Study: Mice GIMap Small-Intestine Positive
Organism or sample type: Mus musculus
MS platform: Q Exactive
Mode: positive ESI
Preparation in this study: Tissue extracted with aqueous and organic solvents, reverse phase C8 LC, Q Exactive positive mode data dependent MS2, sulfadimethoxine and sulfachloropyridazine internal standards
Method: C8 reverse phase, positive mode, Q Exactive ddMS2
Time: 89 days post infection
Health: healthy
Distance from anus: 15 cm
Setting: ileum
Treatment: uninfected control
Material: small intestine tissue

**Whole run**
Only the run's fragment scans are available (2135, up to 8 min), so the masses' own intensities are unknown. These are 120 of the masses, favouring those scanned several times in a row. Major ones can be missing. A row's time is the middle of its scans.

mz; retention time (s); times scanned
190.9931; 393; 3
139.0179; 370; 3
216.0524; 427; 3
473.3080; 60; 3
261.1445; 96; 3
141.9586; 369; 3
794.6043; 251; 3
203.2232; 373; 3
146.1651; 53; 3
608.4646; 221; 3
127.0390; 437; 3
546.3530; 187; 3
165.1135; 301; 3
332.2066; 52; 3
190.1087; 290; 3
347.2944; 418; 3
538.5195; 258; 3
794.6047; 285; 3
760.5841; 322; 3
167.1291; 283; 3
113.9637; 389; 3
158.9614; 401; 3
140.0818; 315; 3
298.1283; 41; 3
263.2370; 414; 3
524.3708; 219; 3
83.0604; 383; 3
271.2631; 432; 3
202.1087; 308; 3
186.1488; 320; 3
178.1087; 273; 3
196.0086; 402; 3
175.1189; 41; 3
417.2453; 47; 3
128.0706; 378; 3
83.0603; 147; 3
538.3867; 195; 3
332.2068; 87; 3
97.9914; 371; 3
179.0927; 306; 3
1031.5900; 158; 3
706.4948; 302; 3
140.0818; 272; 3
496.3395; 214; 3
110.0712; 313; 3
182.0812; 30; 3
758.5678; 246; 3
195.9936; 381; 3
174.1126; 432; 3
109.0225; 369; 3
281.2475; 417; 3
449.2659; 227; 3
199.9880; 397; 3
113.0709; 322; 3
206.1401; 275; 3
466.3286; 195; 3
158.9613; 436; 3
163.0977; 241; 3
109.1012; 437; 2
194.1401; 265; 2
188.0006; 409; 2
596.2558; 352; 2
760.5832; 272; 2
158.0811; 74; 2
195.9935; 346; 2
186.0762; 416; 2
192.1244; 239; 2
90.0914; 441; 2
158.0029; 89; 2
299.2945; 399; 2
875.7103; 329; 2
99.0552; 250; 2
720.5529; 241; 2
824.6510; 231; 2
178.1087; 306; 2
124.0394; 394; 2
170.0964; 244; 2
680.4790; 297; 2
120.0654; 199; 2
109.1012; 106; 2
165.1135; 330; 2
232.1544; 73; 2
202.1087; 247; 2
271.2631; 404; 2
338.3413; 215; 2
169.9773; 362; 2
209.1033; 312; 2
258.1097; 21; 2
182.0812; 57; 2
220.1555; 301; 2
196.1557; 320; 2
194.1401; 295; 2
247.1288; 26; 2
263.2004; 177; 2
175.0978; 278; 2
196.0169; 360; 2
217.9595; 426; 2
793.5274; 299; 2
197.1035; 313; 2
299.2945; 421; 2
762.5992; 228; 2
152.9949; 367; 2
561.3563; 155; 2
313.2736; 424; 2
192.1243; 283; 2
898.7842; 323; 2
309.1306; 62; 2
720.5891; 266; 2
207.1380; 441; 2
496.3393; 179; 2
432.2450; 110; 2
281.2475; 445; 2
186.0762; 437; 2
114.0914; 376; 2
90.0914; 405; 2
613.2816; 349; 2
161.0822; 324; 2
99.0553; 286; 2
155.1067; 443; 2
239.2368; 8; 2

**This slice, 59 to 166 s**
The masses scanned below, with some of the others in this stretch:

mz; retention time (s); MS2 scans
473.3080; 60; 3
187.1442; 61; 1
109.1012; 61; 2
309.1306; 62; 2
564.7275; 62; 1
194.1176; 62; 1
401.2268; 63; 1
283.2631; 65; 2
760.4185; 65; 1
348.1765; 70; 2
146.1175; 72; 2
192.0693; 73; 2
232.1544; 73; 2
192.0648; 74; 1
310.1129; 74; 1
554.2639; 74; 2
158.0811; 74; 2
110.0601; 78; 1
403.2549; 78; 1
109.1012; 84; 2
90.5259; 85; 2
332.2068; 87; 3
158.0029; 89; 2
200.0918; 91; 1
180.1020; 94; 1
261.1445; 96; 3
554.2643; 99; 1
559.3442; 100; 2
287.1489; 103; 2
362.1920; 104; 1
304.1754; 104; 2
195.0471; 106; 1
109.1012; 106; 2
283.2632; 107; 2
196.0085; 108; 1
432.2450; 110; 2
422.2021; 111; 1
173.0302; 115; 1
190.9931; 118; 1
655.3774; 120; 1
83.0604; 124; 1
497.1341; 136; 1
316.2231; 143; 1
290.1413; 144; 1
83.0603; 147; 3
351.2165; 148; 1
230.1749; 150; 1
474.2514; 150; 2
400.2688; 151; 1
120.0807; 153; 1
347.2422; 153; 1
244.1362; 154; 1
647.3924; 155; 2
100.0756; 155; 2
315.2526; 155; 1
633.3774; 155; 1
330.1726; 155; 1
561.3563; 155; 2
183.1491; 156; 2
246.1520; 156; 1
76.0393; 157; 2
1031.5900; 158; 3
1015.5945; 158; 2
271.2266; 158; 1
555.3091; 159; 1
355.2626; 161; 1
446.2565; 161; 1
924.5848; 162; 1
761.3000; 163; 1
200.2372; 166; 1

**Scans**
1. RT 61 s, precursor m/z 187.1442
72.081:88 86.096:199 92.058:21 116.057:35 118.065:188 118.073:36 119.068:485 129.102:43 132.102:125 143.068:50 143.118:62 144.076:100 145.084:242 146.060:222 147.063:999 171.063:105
Composition C9H19N2O2+; not identified further. A better scan would help confirm this. Some main peaks are unassigned, so the spectrum may be mixed.

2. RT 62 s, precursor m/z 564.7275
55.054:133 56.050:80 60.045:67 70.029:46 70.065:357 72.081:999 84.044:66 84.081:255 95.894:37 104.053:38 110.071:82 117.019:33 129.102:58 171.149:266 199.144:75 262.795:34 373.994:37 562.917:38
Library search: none. Formula: undetermined. Small ions: 171.149 C9H19N2O+, 129.102 C6H13N2O+, 110.071 C5H8N3+, 84.081 C5H10N+, 84.044 C4H6NO+, 72.081 C4H10N+, 70.065 C4H8N+, 60.045 C2H6NO+, 56.050 C3H6N+, 55.054 C4H7+.

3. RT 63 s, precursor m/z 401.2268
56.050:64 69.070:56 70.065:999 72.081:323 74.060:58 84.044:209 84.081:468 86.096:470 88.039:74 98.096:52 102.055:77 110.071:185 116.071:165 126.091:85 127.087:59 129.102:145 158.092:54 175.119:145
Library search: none. Ranked ion formulas (unconfirmed): C19H33N2O7+ 0.09. Small ions: 158.092 C6H12N3O2+, 129.102 C6H13N2O+, 127.087 C6H11N2O+, 126.091 C7H12NO+, 116.071 C5H10NO2+, 110.071 C5H8N3+, 102.055 C4H8NO2+, 98.096 C6H12N+, 88.039 C3H6NO2+, 86.096 C5H12N+, 84.081 C5H10N+, 84.044 C4H6NO+, 74.060 C3H8NO+, 72.081 C4H10N+, 70.065 C4H8N+, 69.070 C5H9+, 56.050 C3H6N+.

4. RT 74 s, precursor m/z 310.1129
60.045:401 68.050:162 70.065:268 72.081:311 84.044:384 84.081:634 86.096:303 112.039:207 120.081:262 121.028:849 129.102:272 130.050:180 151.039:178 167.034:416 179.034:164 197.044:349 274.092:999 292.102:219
[M+H]+ of C11H19NO9; probably N-acetylneuraminate, CC(=O)NC1C(O)CC(O)(C(=O)O)OC1C(O)C(O)CO or a near isomer. Estimated probability 0.75. Class: Organooxygen compounds.
Assigned peaks: 60.045: C2H6NO+ | 68.050: C4H6N+ | 70.065: C4H8N+ | 72.081: C4H10N+ | 84.044: C4H6NO+ | 84.081: C5H10N+ | 86.096: C5H12N+ | 112.039: C5H6NO2+ | 120.081: C8H10N+ | 121.028: C7H5O2+ | 130.050: C5H8NO3+ | 151.039: C8H7O3+ | 167.034: C8H7O4+ | 179.034: C9H7O4+ | 197.044: C9H9O5+ | 274.092: C11H16NO7+ | 292.102: C11H18NO8+
Structure candidates for C11H19NO9 [M+H]+, most likely first: N-acetylneuraminate, CC(=O)NC1C(O)CC(O)(C(=O)O)OC1C(O)C(O)CO (48%) | Aceneuramic acid, CC(=O)NC(C(O)CC(=O)C(=O)O)C(O)C(O)C(O)CO (6%) | other (46%)

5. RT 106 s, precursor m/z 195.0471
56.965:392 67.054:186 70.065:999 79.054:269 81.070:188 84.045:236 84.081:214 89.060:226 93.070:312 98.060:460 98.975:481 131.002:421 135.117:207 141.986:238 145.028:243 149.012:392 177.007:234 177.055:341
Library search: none. Formula: undetermined. Small ions: 93.070 C7H9+, 81.070 C6H9+, 79.054 C6H7+, 67.054 C5H7+.

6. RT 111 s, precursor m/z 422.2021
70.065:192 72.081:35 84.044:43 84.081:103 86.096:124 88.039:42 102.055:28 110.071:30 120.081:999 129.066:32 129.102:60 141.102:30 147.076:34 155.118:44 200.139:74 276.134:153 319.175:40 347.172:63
C19H28N5O6+; most likely C19H27N5O6 as [M+H]+. No structure assigned. A better scan would help confirm this. Estimated probability 0.87.
Assigned peaks: 70.065: C4H8N+ | 84.044: C4H6NO+ | 84.081: C5H10N+ | 86.096: C5H12N+ | 88.039: C3H6NO2+ | 120.081: C8H10N+ | 129.102: C6H13N2O+ | 155.118: C8H15N2O+ | 200.139: C9H18N3O2+ | 276.134: C14H18N3O3+ | 347.172: C17H23N4O4+

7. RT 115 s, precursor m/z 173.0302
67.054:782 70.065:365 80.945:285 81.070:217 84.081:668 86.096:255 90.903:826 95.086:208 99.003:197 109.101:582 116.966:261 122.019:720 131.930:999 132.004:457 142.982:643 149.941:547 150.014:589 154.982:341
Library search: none. Formula: undetermined.

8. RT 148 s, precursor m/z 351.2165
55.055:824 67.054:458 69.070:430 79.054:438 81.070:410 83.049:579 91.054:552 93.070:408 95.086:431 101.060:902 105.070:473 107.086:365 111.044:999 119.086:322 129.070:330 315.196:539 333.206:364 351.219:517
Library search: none. Formula: undetermined. Losses from the precursor: H2O to 333.206, 2 H2O to 315.196. Small ions: 129.070 C10H9+, 119.086 C9H11+, 111.044 C6H7O2+, 107.086 C8H11+, 105.070 C8H9+, 101.060 C5H9O2+, 95.086 C7H11+, 93.070 C7H9+, 91.054 C7H7+, 83.049 C5H7O+, 81.070 C6H9+, 79.054 C6H7+, 69.070 C5H9+, 67.054 C5H7+, 55.055 C4H7+.

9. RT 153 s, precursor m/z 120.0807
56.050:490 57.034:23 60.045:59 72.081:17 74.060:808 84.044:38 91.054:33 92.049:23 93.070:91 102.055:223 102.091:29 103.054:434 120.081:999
Composition C8H10N+; not identified further.

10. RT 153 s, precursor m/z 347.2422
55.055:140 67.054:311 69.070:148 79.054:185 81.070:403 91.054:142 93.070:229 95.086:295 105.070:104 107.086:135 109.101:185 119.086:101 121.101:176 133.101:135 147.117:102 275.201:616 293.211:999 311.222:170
C18H35O6+; most likely C18H34O6 as [M+H]+. No structure assigned. Estimated probability 0.98. Class: Fatty Acyls.
Assigned peaks: 55.055: C4H7+ | 67.054: C5H7+ | 69.070: C5H9+ | 79.054: C6H7+ | 81.070: C6H9+ | 91.054: C7H7+ | 93.070: C7H9+ | 95.086: C7H11+ | 105.070: C8H9+ | 107.086: C8H11+ | 109.101: C8H13+ | 119.086: C9H11+ | 121.101: C9H13+ | 133.101: C10H13+ | 147.117: C11H15+ | 275.201: C18H27O2+ | 293.211: C18H29O3+ | 311.222: C18H31O4+

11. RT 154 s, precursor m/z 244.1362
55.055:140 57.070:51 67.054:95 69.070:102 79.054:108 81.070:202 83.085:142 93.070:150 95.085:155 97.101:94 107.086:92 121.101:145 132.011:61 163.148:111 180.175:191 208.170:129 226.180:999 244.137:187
C12H22NO2S+; most likely C12H21NO2S as [M+H]+. No structure assigned. Estimated probability 0.81.
Assigned peaks: 55.055: C4H7+ | 57.070: C4H9+ | 67.054: C5H7+ | 69.070: C5H9+ | 79.054: C6H7+ | 81.070: C6H9+ | 83.085: C6H11+ | 93.070: C7H9+ | 95.085: C7H11+ | 97.101: C7H13+ | 107.086: C8H11+ | 121.101: C9H13+ | 132.011: C4H6NO2S+ | 163.148: C12H19+ | 180.175: C12H22N+ | 244.137: C12H22NO2S+ (precursor)
Structure candidates for C12H21NO2S [M+H]+, most likely first: CCCCCC=CCC1NC(C(=O)O)CS1 (in silico) (18%) | other (82%)

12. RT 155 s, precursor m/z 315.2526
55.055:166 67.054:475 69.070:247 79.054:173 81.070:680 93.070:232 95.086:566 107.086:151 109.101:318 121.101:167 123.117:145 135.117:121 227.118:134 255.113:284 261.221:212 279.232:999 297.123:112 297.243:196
A weak lead: FA 18:1;O2, C18H34O4, [M+H]+. Estimated probability 0.54.
Assigned peaks: 55.055: C4H7+ | 67.054: C5H7+ | 69.070: C5H9+ | 79.054: C6H7+ | 81.070: C6H9+ | 93.070: C7H9+ | 95.086: C7H11+ | 107.086: C8H11+ | 109.101: C8H13+ | 121.101: C9H13+ | 123.117: C9H15+ | 135.117: C10H15+ | 261.221: C18H29O+ | 279.232: C18H31O2+ | 297.243: C18H33O3+

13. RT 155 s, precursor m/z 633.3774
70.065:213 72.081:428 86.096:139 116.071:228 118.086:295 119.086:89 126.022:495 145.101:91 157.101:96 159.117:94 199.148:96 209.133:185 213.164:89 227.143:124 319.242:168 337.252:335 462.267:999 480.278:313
Tentative composition C31H57N2O9S+. Estimated probability 0.62.
Assigned peaks: 70.065: C4H8N+ | 72.081: C4H10N+ | 86.096: C5H12N+ | 116.071: C5H10NO2+ | 118.086: C5H12NO2+ | 119.086: C9H11+ | 126.022: C2H8NO3S+ | 145.101: C11H13+ | 157.101: C12H13+ | 159.117: C12H15+ | 199.148: C15H19+ | 213.164: C16H21+ | 227.143: C16H19O+

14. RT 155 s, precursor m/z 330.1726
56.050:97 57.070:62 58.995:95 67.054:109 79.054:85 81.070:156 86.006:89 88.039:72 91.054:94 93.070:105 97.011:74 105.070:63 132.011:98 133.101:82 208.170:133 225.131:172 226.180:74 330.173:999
Composition C16H28NO4S+; not identified further. A better scan would help confirm this. Estimated probability 0.92.
Assigned peaks: 56.050: C3H6N+ | 57.070: C4H9+ | 58.995: C2H3S+ | 67.054: C5H7+ | 79.054: C6H7+ | 81.070: C6H9+ | 86.006: C3H4NS+ | 88.039: C3H6NO2+ | 91.054: C7H7+ | 93.070: C7H9+ | 97.011: C5H5S+ | 105.070: C8H9+ | 132.011: C4H6NO2S+ | 133.101: C10H13+ | 208.170: C13H22NO+ | 225.131: C13H21OS+ | 226.180: C13H24NO2+ | 330.173: C16H28NO4S+ (precursor)

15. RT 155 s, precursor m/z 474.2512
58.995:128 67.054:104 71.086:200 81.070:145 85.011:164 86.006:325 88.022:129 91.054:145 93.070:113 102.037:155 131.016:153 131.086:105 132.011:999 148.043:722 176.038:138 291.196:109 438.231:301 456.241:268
C23H40NO7S+; most likely C23H39NO7S as [M+H]+. No structure assigned. Estimated probability 0.86.
Assigned peaks: 58.995: C2H3S+ | 67.054: C5H7+ | 71.086: C5H11+ | 81.070: C6H9+ | 85.011: C4H5S+ | 86.006: C3H4NS+ | 88.022: C3H6NS+ | 91.054: C7H7+ | 93.070: C7H9+ | 102.037: C4H8NS+ | 131.016: C5H7O2S+ | 131.086: C10H11+ | 132.011: C4H6NO2S+ | 148.043: C5H10NO2S+ | 176.038: C6H10NO3S+ | 291.196: C18H27O3+ | 438.231: C23H36NO5S+ | 456.241: C23H38NO6S+

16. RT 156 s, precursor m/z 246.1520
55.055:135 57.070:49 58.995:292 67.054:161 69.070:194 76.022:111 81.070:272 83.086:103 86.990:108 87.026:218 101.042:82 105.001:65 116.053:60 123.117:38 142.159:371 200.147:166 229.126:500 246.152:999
Likely 2-octyl-1,3-thiazolidine-4-carboxylic acid, CCCCCCCCC1NC(C(=O)O)CS1 (C12H23NO2S, [M+H]+). Estimated probability 0.70.
Assigned peaks: 55.055: C4H7+ | 57.070: C4H9+ | 58.995: C2H3S+ | 67.054: C5H7+ | 69.070: C5H9+ | 76.022: C2H6NS+ | 81.070: C6H9+ | 83.086: C6H11+ | 86.990: C3H3OS+ | 87.026: C4H7S+ | 101.042: C5H9S+ | 105.001: C3H5O2S+ | 116.053: C5H10NS+ | 123.117: C9H15+ | 142.159: C9H20N+ | 200.147: C11H22NS+ | 229.126: C12H21O2S+ | 246.152: C12H24NO2S+ (precursor)
Structure candidates for C12H23NO2S [M+H]+, most likely first: 2-octyl-1,3-thiazolidine-4-carboxylic acid, CCCCCCCCC1NC(C(=O)O)CS1 (70%) | other (30%)

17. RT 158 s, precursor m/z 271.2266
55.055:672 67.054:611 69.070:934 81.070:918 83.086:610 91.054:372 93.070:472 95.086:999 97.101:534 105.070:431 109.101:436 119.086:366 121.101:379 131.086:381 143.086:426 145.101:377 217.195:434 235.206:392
Composition C16H31O3+; not identified further. Estimated probability 1.00.
Assigned peaks: 55.055: C4H7+ | 67.054: C5H7+ | 69.070: C5H9+ | 81.070: C6H9+ | 83.086: C6H11+ | 91.054: C7H7+ | 93.070: C7H9+ | 95.086: C7H11+ | 97.101: C7H13+ | 105.070: C8H9+ | 109.101: C8H13+ | 119.086: C9H11+ | 121.101: C9H13+ | 131.086: C10H11+ | 145.101: C11H13+ | 217.195: C16H25+ | 235.206: C16H27O+

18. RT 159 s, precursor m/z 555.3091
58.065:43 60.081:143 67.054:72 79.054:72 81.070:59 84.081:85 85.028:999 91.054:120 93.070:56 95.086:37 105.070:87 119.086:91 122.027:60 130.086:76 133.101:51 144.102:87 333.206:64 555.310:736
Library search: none. Ranked ion formulas (unconfirmed): C28H47N2O7S+ 0.57. If C28H47N2O7S+: assigned ions: 333.206 C20H29O4+, 144.102 C7H14NO2+, 133.101 C10H13+, 130.086 C6H12NO2+, 122.027 C3H8NO2S+, 119.086 C9H11+, 105.070 C8H9+, 93.070 C7H9+, 91.054 C7H7+, 85.028 C4H5O2+, 84.081 C5H10N+, 81.070 C6H9+, 79.054 C6H7+, 67.054 C5H7+, 60.081 C3H10N+, 58.065 C3H8N+.

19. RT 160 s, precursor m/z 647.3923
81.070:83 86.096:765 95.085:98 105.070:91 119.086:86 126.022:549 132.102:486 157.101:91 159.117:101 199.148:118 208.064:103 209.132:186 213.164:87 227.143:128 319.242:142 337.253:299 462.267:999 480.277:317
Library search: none. Formula: undetermined. Small ions: 159.117 C12H15+, 157.101 C12H13+, 132.102 C6H14NO2+, 119.086 C9H11+, 105.070 C8H9+, 95.085 C7H11+, 86.096 C5H12N+, 81.070 C6H9+.

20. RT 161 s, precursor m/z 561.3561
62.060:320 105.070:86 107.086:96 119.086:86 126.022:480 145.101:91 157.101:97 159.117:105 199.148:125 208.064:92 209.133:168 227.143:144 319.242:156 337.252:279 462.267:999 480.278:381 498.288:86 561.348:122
C28H53N2O7S+; most likely C28H49NO7S as [M+NH4]+. No structure assigned. Estimated probability 0.84.
Assigned peaks: 62.060: C2H8NO+ | 105.070: C8H9+ | 107.086: C8H11+ | 119.086: C9H11+ | 126.022: C2H8NO3S+ | 145.101: C11H13+ | 157.101: C12H13+ | 159.117: C12H15+ | 199.148: C15H19+ | 208.064: C7H14NO4S+ | 227.143: C16H19O+ | 319.242: C16H35N2O2S+ | 337.252: C16H37N2O3S+ | 462.267: C26H40NO4S+ | 480.278: C26H42NO5S+ | 498.288: C26H44NO6S+
Structure candidates for C28H49NO7S [M+NH4]+, most likely first: CCOC1CCC2(C)C(C1)CC(O)C1C2CC(O)C2(C)C(C(C)CCC(=O)NCCS(=O)(=O)O)CCC12 (in silico) (7%) | CCOC1CC2CC(O)CCC2(C)C2CC(O)C3(C)C(C(C)CCC(=O)NCCS(=O)(=O)O)CCC3C12 (in silico) (6%) | other (87%)

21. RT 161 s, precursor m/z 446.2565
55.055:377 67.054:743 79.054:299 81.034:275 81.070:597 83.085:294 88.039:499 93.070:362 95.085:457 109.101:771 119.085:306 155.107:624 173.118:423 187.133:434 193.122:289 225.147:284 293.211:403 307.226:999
Tentative composition C22H40NO6S+. Estimated probability 0.88.
Assigned peaks: 55.055: C4H7+ | 67.054: C5H7+ | 79.054: C6H7+ | 81.034: C5H5O+ | 81.070: C6H9+ | 83.085: C6H11+ | 88.039: C3H6NO2+ | 93.070: C7H9+ | 95.085: C7H11+ | 109.101: C8H13+ | 119.085: C9H11+ | 155.107: C9H15O2+ | 173.118: C9H17O3+ | 187.133: C10H19O3+ | 193.122: C12H17O2+ | 293.211: C18H29O3+ | 307.226: C19H31O3+

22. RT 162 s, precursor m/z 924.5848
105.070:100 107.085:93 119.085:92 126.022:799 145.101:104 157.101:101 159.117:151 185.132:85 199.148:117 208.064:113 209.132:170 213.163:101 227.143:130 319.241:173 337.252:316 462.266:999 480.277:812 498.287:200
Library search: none. Formula: undetermined. Small ions: 159.117 C12H15+, 157.101 C12H13+, 145.101 C11H13+, 119.085 C9H11+, 107.085 C8H11+, 105.070 C8H9+.

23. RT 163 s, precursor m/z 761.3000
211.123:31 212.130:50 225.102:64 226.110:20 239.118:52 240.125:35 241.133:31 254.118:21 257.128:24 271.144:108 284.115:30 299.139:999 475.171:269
C39H45N4O12+; most likely C39H44N4O12 as [M+H]+. No structure assigned. Estimated probability 0.73.
Assigned peaks: 225.102: C14H13N2O+ | 239.118: C15H15N2O+ | 271.144: C16H19N2O2+ | 299.139: C17H19N2O3+ | 475.171: C23H27N2O9+
Structure candidates for C39H44N4O12 [M+H]+, most likely first: Bilirubin glucuronide, C=CC1=C(C)C(=Cc2[nH]c(Cc3[nH]c(C=C4NC(=O)C(C)=C4C=C)c(C)c3CCC(=O)O)c(CCC(=O)OC3OC(C(=O)O)C(O)C(O)C3O)c2C)NC1=O (27%) | mono(glucosyluronic acid)bilirubin, C=CC1=C(C)C(=Cc2[nH]c(Cc3[nH]c(C=C4NC(=O)C(C)=C4C=C)c(C)c3CCC(=O)OC3OC(C(=O)O)C(O)C(O)C3O)c(CCC(=O)O)c2C)NC1=O (24%) | C=CC1=C(C)C(=Cc2[nH]c(Cc3[nH]c(C=C4NC(=O)C(C)=C4C=C)c(C)c3CCC(=O)OC3C(O)C(O)OC(C(=O)O)C3O)c(CCC(=O)O)c2C)NC1=O (6%) | C=CC1=C(C)C(=Cc2[nH]c(Cc3[nH]c(C=C4NC(=O)C(C)=C4C=C)c(C)c3CCC(=O)O)c(CCC(=O)OC3C(O)C(O)OC(C(=O)O)C3O)c2C)NC1=O (6%) | C=CC1=C(C)C(=Cc2[nH]c(Cc3[nH]c(C=C4NC(=O)C(C)=C4C=C)c(C)c3CCC(=O)O)c(CCC(=O)OC3C(O)OC(C(=O)O)C(O)C3O)c2C)NC1=O (4%) | other (33%)

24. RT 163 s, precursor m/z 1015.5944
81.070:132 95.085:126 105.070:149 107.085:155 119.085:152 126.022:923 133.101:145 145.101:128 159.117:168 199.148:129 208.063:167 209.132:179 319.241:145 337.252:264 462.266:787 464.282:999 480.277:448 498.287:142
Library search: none. Formula: undetermined. Small ions: 159.117 C12H15+, 145.101 C11H13+, 133.101 C10H13+, 119.085 C9H11+, 107.085 C8H11+, 105.070 C8H9+, 95.085 C7H11+, 81.070 C6H9+.

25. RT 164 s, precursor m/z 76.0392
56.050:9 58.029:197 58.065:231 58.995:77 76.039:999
C2H6NO2+; most likely C2H5NO2 as [M+H]+. No structure assigned.

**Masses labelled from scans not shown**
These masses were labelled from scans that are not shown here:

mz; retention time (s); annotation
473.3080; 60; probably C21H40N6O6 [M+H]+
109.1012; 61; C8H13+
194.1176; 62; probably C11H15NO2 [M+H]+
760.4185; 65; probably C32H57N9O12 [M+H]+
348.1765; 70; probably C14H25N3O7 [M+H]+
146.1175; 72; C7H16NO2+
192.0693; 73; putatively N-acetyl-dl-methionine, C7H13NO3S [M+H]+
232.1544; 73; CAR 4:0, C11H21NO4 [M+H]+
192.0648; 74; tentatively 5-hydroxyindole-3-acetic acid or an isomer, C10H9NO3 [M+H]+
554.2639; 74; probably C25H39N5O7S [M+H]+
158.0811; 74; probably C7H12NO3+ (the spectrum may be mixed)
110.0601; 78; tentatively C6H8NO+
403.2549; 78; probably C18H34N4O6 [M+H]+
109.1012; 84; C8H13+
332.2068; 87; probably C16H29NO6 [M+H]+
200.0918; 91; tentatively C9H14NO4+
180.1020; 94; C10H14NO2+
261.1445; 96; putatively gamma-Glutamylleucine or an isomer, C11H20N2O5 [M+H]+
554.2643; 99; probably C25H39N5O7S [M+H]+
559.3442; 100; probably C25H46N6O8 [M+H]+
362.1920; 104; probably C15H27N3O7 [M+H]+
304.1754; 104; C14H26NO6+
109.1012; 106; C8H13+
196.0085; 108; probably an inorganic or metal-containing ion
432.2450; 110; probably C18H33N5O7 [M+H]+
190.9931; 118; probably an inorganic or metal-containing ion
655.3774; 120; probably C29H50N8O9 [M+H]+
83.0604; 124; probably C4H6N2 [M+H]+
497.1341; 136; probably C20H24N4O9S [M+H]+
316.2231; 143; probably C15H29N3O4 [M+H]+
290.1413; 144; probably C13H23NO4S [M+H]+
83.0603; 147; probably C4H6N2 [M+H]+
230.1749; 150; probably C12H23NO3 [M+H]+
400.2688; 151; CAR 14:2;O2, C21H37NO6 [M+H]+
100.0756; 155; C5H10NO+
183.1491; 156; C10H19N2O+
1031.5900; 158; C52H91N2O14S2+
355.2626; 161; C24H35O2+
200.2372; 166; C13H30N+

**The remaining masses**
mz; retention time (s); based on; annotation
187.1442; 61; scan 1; probably C9H19N2O2+ (the spectrum may be mixed)
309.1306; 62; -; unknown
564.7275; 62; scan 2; unknown
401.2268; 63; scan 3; unknown
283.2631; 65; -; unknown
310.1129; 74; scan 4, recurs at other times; likely N-acetylneuraminate or an isomer, C11H19NO9 [M+H]+ (perhaps background, or a peak's tail)
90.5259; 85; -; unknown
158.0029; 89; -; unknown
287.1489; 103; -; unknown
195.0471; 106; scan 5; unknown
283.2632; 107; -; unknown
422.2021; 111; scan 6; probably C19H27N5O6 [M+H]+
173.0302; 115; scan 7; unknown
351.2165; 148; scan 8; unknown
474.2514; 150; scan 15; probably C23H39NO7S [M+H]+
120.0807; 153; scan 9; probably C8H10N+
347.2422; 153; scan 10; probably C18H34O6 [M+H]+
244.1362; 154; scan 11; probably C12H21NO2S [M+H]+
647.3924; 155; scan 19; unknown
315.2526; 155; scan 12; tentatively FA 18:1;O2, C18H34O4 [M+H]+
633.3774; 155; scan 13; tentatively C31H57N2O9S+
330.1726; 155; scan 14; probably C16H28NO4S+
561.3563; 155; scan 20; probably C28H49NO7S [M+NH4]+
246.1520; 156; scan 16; likely 2-octyl-1,3-thiazolidine-4-carboxylic acid, C12H23NO2S [M+H]+
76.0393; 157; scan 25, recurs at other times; probably C2H5NO2 [M+H]+ (perhaps background, or a peak's tail)
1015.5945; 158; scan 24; unknown
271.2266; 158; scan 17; C16H31O3+
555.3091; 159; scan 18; unknown
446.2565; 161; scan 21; tentatively C22H40NO6S+
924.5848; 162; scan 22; unknown
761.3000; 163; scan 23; probably C39H44N4O12 [M+H]+